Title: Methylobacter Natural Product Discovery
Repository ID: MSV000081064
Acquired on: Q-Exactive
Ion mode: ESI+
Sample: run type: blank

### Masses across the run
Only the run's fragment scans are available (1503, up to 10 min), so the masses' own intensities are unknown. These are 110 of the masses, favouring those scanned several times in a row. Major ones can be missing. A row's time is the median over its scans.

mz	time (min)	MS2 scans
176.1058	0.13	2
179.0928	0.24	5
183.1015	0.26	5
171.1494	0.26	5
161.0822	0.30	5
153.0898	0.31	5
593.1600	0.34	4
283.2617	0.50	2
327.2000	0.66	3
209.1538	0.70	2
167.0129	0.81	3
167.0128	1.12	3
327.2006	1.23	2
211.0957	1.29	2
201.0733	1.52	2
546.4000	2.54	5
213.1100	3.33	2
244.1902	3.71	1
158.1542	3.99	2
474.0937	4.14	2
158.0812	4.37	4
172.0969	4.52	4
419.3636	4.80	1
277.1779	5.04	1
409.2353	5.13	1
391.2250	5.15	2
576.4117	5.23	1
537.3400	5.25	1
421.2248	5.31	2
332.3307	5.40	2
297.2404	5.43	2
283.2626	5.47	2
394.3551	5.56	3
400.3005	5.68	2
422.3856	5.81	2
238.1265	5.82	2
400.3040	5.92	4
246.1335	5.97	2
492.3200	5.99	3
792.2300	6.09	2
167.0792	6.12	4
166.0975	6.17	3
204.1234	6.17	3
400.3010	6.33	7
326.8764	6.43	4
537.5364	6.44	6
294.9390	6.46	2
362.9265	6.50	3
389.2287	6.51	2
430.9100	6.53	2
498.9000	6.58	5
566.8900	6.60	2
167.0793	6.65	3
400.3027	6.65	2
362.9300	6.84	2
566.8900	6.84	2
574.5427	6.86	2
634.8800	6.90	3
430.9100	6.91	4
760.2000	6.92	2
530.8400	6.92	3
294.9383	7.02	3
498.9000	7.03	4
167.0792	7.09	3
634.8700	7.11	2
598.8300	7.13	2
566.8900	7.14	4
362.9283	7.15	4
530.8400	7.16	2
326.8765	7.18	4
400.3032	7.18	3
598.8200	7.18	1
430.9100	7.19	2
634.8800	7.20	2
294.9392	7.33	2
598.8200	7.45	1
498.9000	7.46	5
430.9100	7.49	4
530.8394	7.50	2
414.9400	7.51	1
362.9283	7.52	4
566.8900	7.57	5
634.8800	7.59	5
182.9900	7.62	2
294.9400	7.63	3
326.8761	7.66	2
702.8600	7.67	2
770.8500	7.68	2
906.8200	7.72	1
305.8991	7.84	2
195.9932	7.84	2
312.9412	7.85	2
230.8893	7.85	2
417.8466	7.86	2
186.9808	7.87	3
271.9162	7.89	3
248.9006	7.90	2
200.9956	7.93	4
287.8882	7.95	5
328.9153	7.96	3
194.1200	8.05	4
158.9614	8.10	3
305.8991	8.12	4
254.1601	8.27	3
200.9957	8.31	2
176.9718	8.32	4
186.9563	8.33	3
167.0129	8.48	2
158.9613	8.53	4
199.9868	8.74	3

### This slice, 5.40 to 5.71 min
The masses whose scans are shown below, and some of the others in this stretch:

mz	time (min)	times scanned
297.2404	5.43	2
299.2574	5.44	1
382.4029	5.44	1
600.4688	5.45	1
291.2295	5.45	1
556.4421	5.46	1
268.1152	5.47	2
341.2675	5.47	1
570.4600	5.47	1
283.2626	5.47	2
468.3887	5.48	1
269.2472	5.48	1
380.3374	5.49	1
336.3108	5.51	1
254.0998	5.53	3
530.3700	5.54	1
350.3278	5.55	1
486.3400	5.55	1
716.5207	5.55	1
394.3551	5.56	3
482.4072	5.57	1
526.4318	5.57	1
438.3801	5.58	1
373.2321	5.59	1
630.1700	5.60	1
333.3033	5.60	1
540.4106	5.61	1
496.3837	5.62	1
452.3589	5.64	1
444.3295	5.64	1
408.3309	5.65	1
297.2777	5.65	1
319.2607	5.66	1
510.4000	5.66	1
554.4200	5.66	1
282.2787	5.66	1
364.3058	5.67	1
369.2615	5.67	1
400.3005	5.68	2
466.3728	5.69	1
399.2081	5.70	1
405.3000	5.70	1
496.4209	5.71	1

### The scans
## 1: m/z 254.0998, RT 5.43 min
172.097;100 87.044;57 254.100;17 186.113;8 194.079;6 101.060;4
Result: [M+Na]+ of C10H17NO5; best candidate, uncertain: 2-[acetyl(2-acetyloxyethyl)amino]ethyl acetate, CC(=O)OCCN(CCOC(C)=O)C(C)=O. Estimated probability 0.65. Class: Carboxylic acids and derivatives.
Ranked candidates for C10H17NO5 [M+Na]+:
2-[acetyl(2-acetyloxyethyl)amino]ethyl acetate, CC(=O)OCCN(CCOC(C)=O)C(C)=O: 0.65
something else: 0.35
Fragment ions:
254.100 C10H17NNaO5+ precursor
194.079 C8H13NNaO3+ (C2H4O2 lost)
186.113 C9H16NO3+ (CHNaO2 lost)
172.097 C8H14NO3+ (C2H3NaO2 lost)
101.060 C5H9O2+
87.044 C4H7O2+

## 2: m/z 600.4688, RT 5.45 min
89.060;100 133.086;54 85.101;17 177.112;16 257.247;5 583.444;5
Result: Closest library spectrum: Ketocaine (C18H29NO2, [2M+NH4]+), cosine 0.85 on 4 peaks; too weak to name it. No confident formula. Small ions: 89.060 C4H9O2+, 85.101 C6H13+. Often a marker: 89.060 (polyethylene glycol unit); isomers are possible.

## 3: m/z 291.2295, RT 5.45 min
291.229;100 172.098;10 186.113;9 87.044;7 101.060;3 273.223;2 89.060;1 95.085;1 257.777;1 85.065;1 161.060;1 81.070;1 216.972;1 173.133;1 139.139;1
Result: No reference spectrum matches. No confident formula. Small ions: 89.060 C4H9O2+, 87.044 C4H7O2+.

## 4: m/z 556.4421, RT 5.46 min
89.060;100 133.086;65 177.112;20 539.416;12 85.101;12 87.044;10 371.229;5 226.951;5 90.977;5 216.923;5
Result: Tentatively Octaethylene glycol monododecyl ether, CCCCCCCCCCCCOCCOCCOCCOCCOCCOCCOCCOCCO or a related isomer (C28H58O9, [M+NH4]+). Estimated probability 0.56. Class: Organooxygen compounds.
Fragment ions:
539.416 C28H59O9+ (NH3 lost)
371.229 C16H35O9+
177.112 C8H17O4+
133.086 C6H13O3+
89.060 C4H9O2+
87.044 C4H7O2+
85.101 C6H13+

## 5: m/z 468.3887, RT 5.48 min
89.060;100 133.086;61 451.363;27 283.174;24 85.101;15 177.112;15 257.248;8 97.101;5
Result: C24H54NO7+; most likely C24H50O7 as [M+NH4]+. No structure assigned. Estimated probability 0.82.
Ranked candidates for C24H50O7 [M+NH4]+:
Hexaethylene glycol monododecyl ether, CCCCCCCCCCCCOCCOCCOCCOCCOCCOCCO: 0.38
CCCCCCCCCCC(C)OCCOCCOCCOCCOCCOCCO (in silico): 0.05
something else: 0.57
Fragment ions:
451.363 C24H51O7+ (NH3 lost)
283.174 C12H27O7+
257.248 C16H33O2+
97.101 C7H13+
85.101 C6H13+

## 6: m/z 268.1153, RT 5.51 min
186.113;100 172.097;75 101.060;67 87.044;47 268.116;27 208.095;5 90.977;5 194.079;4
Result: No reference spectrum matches. Ranked ion formulas (unconfirmed): C13H18NO5+ 0.16. Small ions: 87.044 C4H7O2+.

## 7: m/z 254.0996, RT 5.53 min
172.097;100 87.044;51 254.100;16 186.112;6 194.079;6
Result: [M+Na]+ of C10H17NO5; best candidate, uncertain: 2-[acetyl(2-acetyloxyethyl)amino]ethyl acetate, CC(=O)OCCN(CCOC(C)=O)C(C)=O. Estimated probability 0.65. Class: Carboxylic acids and derivatives.
Ranked candidates for C10H17NO5 [M+Na]+:
2-[acetyl(2-acetyloxyethyl)amino]ethyl acetate, CC(=O)OCCN(CCOC(C)=O)C(C)=O: 0.65
something else: 0.35
Fragment ions:
254.100 C10H17NNaO5+ precursor
194.079 C8H13NNaO3+ (C2H4O2 lost)
186.112 C9H16NO3+ (CHNaO2 lost)
172.097 C8H14NO3+ (C2H3NaO2 lost)
87.044 C4H7O2+

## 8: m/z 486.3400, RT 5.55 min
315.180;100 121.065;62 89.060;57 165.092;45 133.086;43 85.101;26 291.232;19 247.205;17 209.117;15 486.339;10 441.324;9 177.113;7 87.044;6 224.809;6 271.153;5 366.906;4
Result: C26H48NO7+; most likely C26H44O7 as [M+NH4]+. No structure assigned. Estimated probability 0.74.
Ranked candidates for C26H44O7 [M+NH4]+:
CCCCCCCCCc1ccc(OCCOCCOCCOCCOCCC(=O)O)cc1: 0.13
something else: 0.87
Fragment ions:
486.339 C26H48NO7+ precursor
441.324 C25H45O6+ (CH3NO lost)
315.180 C16H27O6+
291.232 C19H31O2+
271.153 C14H23O5+
247.205 C17H27O+
209.117 C12H17O3+
165.092 C10H13O2+
121.065 C8H9O+
87.044 C4H7O2+
85.101 C6H13+

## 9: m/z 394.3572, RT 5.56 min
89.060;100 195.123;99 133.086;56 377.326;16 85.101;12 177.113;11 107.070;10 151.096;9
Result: C21H48NO5+; most likely C21H44O5 as [M+NH4]+. No structure assigned. Estimated probability 0.97. Class: Organooxygen compounds.
Ranked candidates for C21H44O5 [M+NH4]+:
2-[2-[2-(2-tridecoxyethoxy)ethoxy]ethoxy]ethanol, CCCCCCCCCCCCCOCCOCCOCCOCCO: 0.13
2-[2-[2-(2-tridecan-7-yloxyethoxy)ethoxy]ethoxy]ethanol, CCCCCCC(CCCCCC)OCCOCCOCCOCCO: 0.06
CCCCCCCCCCCC(C)OCCOCCOCCOCCO (in silico): 0.04
something else: 0.77
Fragment ions:
377.326 C21H45O5+ (NH3 lost)
195.123 C8H19O5+
151.096 C6H15O4+
107.070 C4H11O3+
85.101 C6H13+

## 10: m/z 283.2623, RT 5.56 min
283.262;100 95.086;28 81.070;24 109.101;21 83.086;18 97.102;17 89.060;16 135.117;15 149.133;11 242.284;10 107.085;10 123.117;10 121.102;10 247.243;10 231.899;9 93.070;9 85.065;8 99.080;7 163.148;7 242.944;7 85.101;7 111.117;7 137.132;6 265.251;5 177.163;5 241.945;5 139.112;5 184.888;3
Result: The ion is C18H35O2+. Estimated probability 1.00.
Fragment ions:
283.262 C18H35O2+ precursor
265.251 C18H33O+ (H2O lost)
247.243 C18H31+ (2 H2O lost)
149.133 C11H17+
139.112 C9H15O+
137.132 C10H17+
135.117 C10H15+
123.117 C9H15+
121.102 C9H13+
111.117 C8H15+
109.101 C8H13+
107.085 C8H11+
99.080 C6H11O+
97.102 C7H13+
95.086 C7H11+
93.070 C7H9+
85.101 C6H13+
85.065 C5H9O+
83.086 C6H11+
81.070 C6H9+

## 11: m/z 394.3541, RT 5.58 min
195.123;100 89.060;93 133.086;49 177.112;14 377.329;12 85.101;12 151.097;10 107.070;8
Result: C21H48NO5+; most likely C21H44O5 as [M+NH4]+. No structure assigned. Estimated probability 0.97. Class: Organooxygen compounds.
Ranked candidates for C21H44O5 [M+NH4]+:
2-[2-[2-(2-tridecoxyethoxy)ethoxy]ethoxy]ethanol, CCCCCCCCCCCCCOCCOCCOCCOCCO: 0.13
2-[2-[2-(2-tridecan-7-yloxyethoxy)ethoxy]ethoxy]ethanol, CCCCCCC(CCCCCC)OCCOCCOCCOCCO: 0.06
CCCCCCCCCCCC(C)OCCOCCOCCOCCO (in silico): 0.04
something else: 0.77
Fragment ions:
377.329 C21H45O5+ (NH3 lost)
195.123 C8H19O5+
151.097 C6H15O4+
107.070 C4H11O3+
85.101 C6H13+

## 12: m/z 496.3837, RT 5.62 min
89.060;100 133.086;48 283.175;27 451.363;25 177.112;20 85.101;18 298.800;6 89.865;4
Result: C25H54NO8+; most likely C25H50O8 as [M+NH4]+. No structure assigned. Estimated probability 0.74. Class: Carboxylic acids and derivatives.
Ranked candidates for C25H50O8 [M+NH4]+:
CCCCCCCCCCCCOCCOCCOCCOCCOCCOCCOC=O (in silico): 0.16
something else: 0.84
Fragment ions:
451.363 C24H51O7+ (CH3NO lost)
283.175 C12H27O7+
177.112 C8H17O4+
133.086 C6H13O3+
89.060 C4H9O2+
85.101 C6H13+

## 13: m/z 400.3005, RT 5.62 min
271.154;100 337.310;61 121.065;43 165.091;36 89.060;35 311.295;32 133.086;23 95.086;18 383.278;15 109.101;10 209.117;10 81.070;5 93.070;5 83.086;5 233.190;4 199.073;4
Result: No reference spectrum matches. No confident formula. Small ions: 95.086 C7H11+, 93.070 C7H9+, 89.060 C4H9O2+, 81.070 C6H9+. Often a marker: 89.060 (polyethylene glycol unit); isomers are possible.

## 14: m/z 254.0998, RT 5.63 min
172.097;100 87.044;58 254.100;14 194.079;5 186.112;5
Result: [M+Na]+ of C10H17NO5; best candidate, uncertain: 2-[acetyl(2-acetyloxyethyl)amino]ethyl acetate, CC(=O)OCCN(CCOC(C)=O)C(C)=O. Estimated probability 0.65. Class: Carboxylic acids and derivatives.
Ranked candidates for C10H17NO5 [M+Na]+:
2-[acetyl(2-acetyloxyethyl)amino]ethyl acetate, CC(=O)OCCN(CCOC(C)=O)C(C)=O: 0.65
something else: 0.35
Fragment ions:
254.100 C10H17NNaO5+ precursor
194.079 C8H13NNaO3+ (C2H4O2 lost)
186.112 C9H16NO3+ (CHNaO2 lost)
172.097 C8H14NO3+ (C2H3NaO2 lost)
87.044 C4H7O2+

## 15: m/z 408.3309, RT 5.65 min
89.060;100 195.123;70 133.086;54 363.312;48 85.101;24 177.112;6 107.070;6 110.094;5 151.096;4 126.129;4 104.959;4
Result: Tentatively 2-[2-[2-(2-dodecoxyethoxy)ethoxy]ethoxy]ethyl formate, CCCCCCCCCCCCOCCOCCOCCOCCOC=O or a related isomer (C21H42O6, [M+NH4]+). Estimated probability 0.56. Class: Carboxylic acids and derivatives.
Fragment ions:
363.312 C20H43O5+ (CH3NO lost)
195.123 C8H19O5+
151.096 C6H15O4+
107.070 C4H11O3+
85.101 C6H13+

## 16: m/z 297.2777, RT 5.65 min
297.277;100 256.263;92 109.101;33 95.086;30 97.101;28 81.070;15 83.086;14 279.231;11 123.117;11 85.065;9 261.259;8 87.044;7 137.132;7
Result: Tentative composition C19H37O2+. Estimated probability 0.77.
Fragment ions:
297.277 C19H37O2+ precursor
261.259 C19H33+ (2 H2O lost)
137.132 C10H17+
123.117 C9H15+
109.101 C8H13+
97.101 C7H13+
95.086 C7H11+
87.044 C4H7O2+
85.065 C5H9O+
83.086 C6H11+
81.070 C6H9+

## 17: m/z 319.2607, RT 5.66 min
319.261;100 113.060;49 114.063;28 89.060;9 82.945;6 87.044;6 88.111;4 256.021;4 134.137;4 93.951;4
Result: Tentative composition C19H36NaO2+. This ion alone may not settle the call. Estimated probability 0.75.
Fragment ions:
319.261 C19H36NaO2+ precursor
113.060 C6H9O2+
87.044 C4H7O2+

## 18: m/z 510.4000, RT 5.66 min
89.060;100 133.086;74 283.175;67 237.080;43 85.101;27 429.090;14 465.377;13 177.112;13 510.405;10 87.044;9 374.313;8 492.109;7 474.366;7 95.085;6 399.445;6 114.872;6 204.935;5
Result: Tentative composition C26H56NO8+. Estimated probability 0.51.
Fragment ions:
510.405 C26H56NO8+ precursor
465.377 C25H53O7+ (CH3NO lost)
283.175 C12H27O7+
177.112 C8H17O4+
133.086 C6H13O3+
95.085 C7H11+
89.060 C4H9O2+
87.044 C4H7O2+
85.101 C6H13+

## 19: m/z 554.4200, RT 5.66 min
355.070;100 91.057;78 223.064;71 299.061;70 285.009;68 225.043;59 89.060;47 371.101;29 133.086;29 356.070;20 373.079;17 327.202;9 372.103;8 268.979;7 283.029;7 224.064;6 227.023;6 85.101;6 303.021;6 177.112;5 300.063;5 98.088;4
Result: Reads as siloxane background ion. Estimated probability 0.95.

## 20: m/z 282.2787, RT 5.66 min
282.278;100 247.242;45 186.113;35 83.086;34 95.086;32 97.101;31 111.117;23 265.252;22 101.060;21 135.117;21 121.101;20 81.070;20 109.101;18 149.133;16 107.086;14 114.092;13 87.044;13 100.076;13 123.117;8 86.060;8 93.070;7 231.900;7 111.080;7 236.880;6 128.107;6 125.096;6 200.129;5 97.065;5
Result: C18H36NO+; most likely C18H35NO as [M+H]+. No structure assigned. Estimated probability 0.74. Class: Fatty Acyls.
Fragment ions:
282.278 C18H36NO+ precursor
265.252 C18H33O+ (NH3 lost)
247.242 C18H31+ (H2O + NH3 lost)
149.133 C11H17+
135.117 C10H15+
128.107 C7H14NO+
125.096 C8H13O+
123.117 C9H15+
121.101 C9H13+
114.092 C6H12NO+
111.117 C8H15+
111.080 C7H11O+
109.101 C8H13+
107.086 C8H11+
100.076 C5H10NO+
97.101 C7H13+
97.065 C6H9O+
95.086 C7H11+
93.070 C7H9+
86.060 C4H8NO+
83.086 C6H11+
81.070 C6H9+

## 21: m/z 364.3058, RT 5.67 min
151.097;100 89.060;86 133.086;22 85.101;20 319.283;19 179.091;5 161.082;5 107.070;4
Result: C19H42NO5+; most likely C19H38O5 as [M+NH4]+. No structure assigned. This scan alone may not settle the call. Estimated probability 0.81.
Ranked candidates for C19H38O5 [M+NH4]+:
2-[2-(2-dodecoxyethoxy)ethoxy]ethyl formate, CCCCCCCCCCCCOCCOCCOCCOC=O: 0.48
something else: 0.52
Fragment ions:
319.283 C18H39O4+ (CH3NO lost)
179.091 C7H15O5+
161.082 C7H13O4+
151.097 C6H15O4+
107.070 C4H11O3+
85.101 C6H13+

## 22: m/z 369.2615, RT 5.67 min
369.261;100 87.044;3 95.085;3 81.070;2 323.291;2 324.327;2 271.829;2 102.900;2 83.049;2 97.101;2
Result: Appears at about the same time as scan 21, and the two masses fit one molecule, C19H38O5, as [M+NH4]+ there and [M+Na]+ here. Tentatively 2-[2-(2-dodecoxyethoxy)ethoxy]ethyl formate, CCCCCCCCCCCCOCCOCCOCCOC=O or a related isomer (C19H38O5, [M+Na]+). This ion alone may not settle the call. Estimated probability 0.51.
Fragment ions:
369.261 C19H38NaO5+ precursor
97.101 C7H13+
95.085 C7H11+
87.044 C4H7O2+
83.049 C5H7O+
81.070 C6H9+

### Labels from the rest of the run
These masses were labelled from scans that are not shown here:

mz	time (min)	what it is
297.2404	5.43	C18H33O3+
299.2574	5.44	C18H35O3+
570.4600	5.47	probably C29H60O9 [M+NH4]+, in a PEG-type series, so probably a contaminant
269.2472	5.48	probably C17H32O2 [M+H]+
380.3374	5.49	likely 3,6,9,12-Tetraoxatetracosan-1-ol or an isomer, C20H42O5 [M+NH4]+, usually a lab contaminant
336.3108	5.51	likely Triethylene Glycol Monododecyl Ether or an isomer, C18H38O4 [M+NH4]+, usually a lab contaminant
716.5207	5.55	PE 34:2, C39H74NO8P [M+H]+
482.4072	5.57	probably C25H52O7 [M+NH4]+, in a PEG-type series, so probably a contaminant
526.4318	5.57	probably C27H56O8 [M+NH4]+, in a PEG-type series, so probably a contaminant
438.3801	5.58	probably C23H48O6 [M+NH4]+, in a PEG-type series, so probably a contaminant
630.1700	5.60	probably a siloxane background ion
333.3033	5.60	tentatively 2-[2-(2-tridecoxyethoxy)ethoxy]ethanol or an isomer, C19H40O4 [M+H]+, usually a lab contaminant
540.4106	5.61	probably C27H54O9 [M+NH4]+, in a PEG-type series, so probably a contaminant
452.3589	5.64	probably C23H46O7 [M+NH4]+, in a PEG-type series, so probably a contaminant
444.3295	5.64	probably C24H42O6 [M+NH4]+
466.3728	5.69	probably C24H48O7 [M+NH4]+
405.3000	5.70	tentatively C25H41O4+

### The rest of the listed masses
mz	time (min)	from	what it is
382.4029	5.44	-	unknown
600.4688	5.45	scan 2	unknown
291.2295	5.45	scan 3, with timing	probably [M+Na]+ of the molecule that gives 269.2472 (C17H32O2)
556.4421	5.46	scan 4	tentatively Octaethylene glycol monododecyl ether or an isomer, C28H58O9 [M+NH4]+, usually a lab contaminant
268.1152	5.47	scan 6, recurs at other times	unknown (perhaps background, or a peak's tail)
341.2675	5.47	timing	probably [M+Na]+ of the molecule that gives 336.3108 (likely Triethylene Glycol Monododecyl Ether or an isomer), usually a lab contaminant
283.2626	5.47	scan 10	C18H35O2+
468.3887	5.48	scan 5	probably C24H50O7 [M+NH4]+
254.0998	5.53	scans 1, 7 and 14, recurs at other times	tentatively 2-[acetyl(2-acetyloxyethyl)amino]ethyl acetate, C10H17NO5 [M+Na]+, usually a lab contaminant (perhaps background, or a peak's tail)
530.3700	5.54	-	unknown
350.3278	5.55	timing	probably [M+NH4]+ of the molecule that gives 333.3033 (tentatively 2-[2-(2-tridecoxyethoxy)ethoxy]ethanol or an isomer), usually a lab contaminant
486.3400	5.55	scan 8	probably C26H44O7 [M+NH4]+
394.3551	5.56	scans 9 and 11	probably C21H44O5 [M+NH4]+, in a PEG-type series, so probably a contaminant
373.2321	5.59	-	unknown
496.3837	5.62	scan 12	probably C25H50O8 [M+NH4]+, in a PEG-type series, so probably a contaminant
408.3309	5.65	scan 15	tentatively 2-[2-[2-(2-dodecoxyethoxy)ethoxy]ethoxy]ethyl formate or an isomer, C21H42O6 [M+NH4]+, usually a lab contaminant
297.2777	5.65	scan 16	tentatively C19H37O2+
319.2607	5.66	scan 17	tentatively C19H36NaO2+
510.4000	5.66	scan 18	tentatively C26H56NO8+
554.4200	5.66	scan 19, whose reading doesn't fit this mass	unknown
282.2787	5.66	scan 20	probably C18H35NO [M+H]+
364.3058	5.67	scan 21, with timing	probably [M+NH4]+ of the molecule that gives 369.2615 (tentatively 2-[2-(2-dodecoxyethoxy)ethoxy]ethyl formate or an isomer), usually a lab contaminant
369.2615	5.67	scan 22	tentatively 2-[2-(2-dodecoxyethoxy)ethoxy]ethyl formate or an isomer, C19H38O5 [M+Na]+, usually a lab contaminant
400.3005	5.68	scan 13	unknown
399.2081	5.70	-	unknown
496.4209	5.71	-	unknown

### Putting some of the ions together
- At 5.48 min, 2 masses probably come from one molecule, C17H32O2: 269.2472 [M+H]+ and 291.2295 [M+Na]+.
- At 5.51 min, 2 masses probably come from one molecule, likely Triethylene Glycol Monododecyl Ether or an isomer (C18H38O4), usually a lab contaminant: 336.3108 [M+NH4]+ and 341.2675 [M+Na]+.
- At 5.60 min, 2 masses probably come from one molecule, tentatively 2-[2-(2-tridecoxyethoxy)ethoxy]ethanol or an isomer (C19H40O4), usually a lab contaminant: 333.3033 [M+H]+ and 350.3278 [M+NH4]+.
- At 5.67 min, 2 masses probably come from one molecule, tentatively 2-[2-(2-dodecoxyethoxy)ethoxy]ethyl formate or an isomer (C19H38O5), usually a lab contaminant: 369.2615 [M+Na]+ and 364.3058 [M+NH4]+.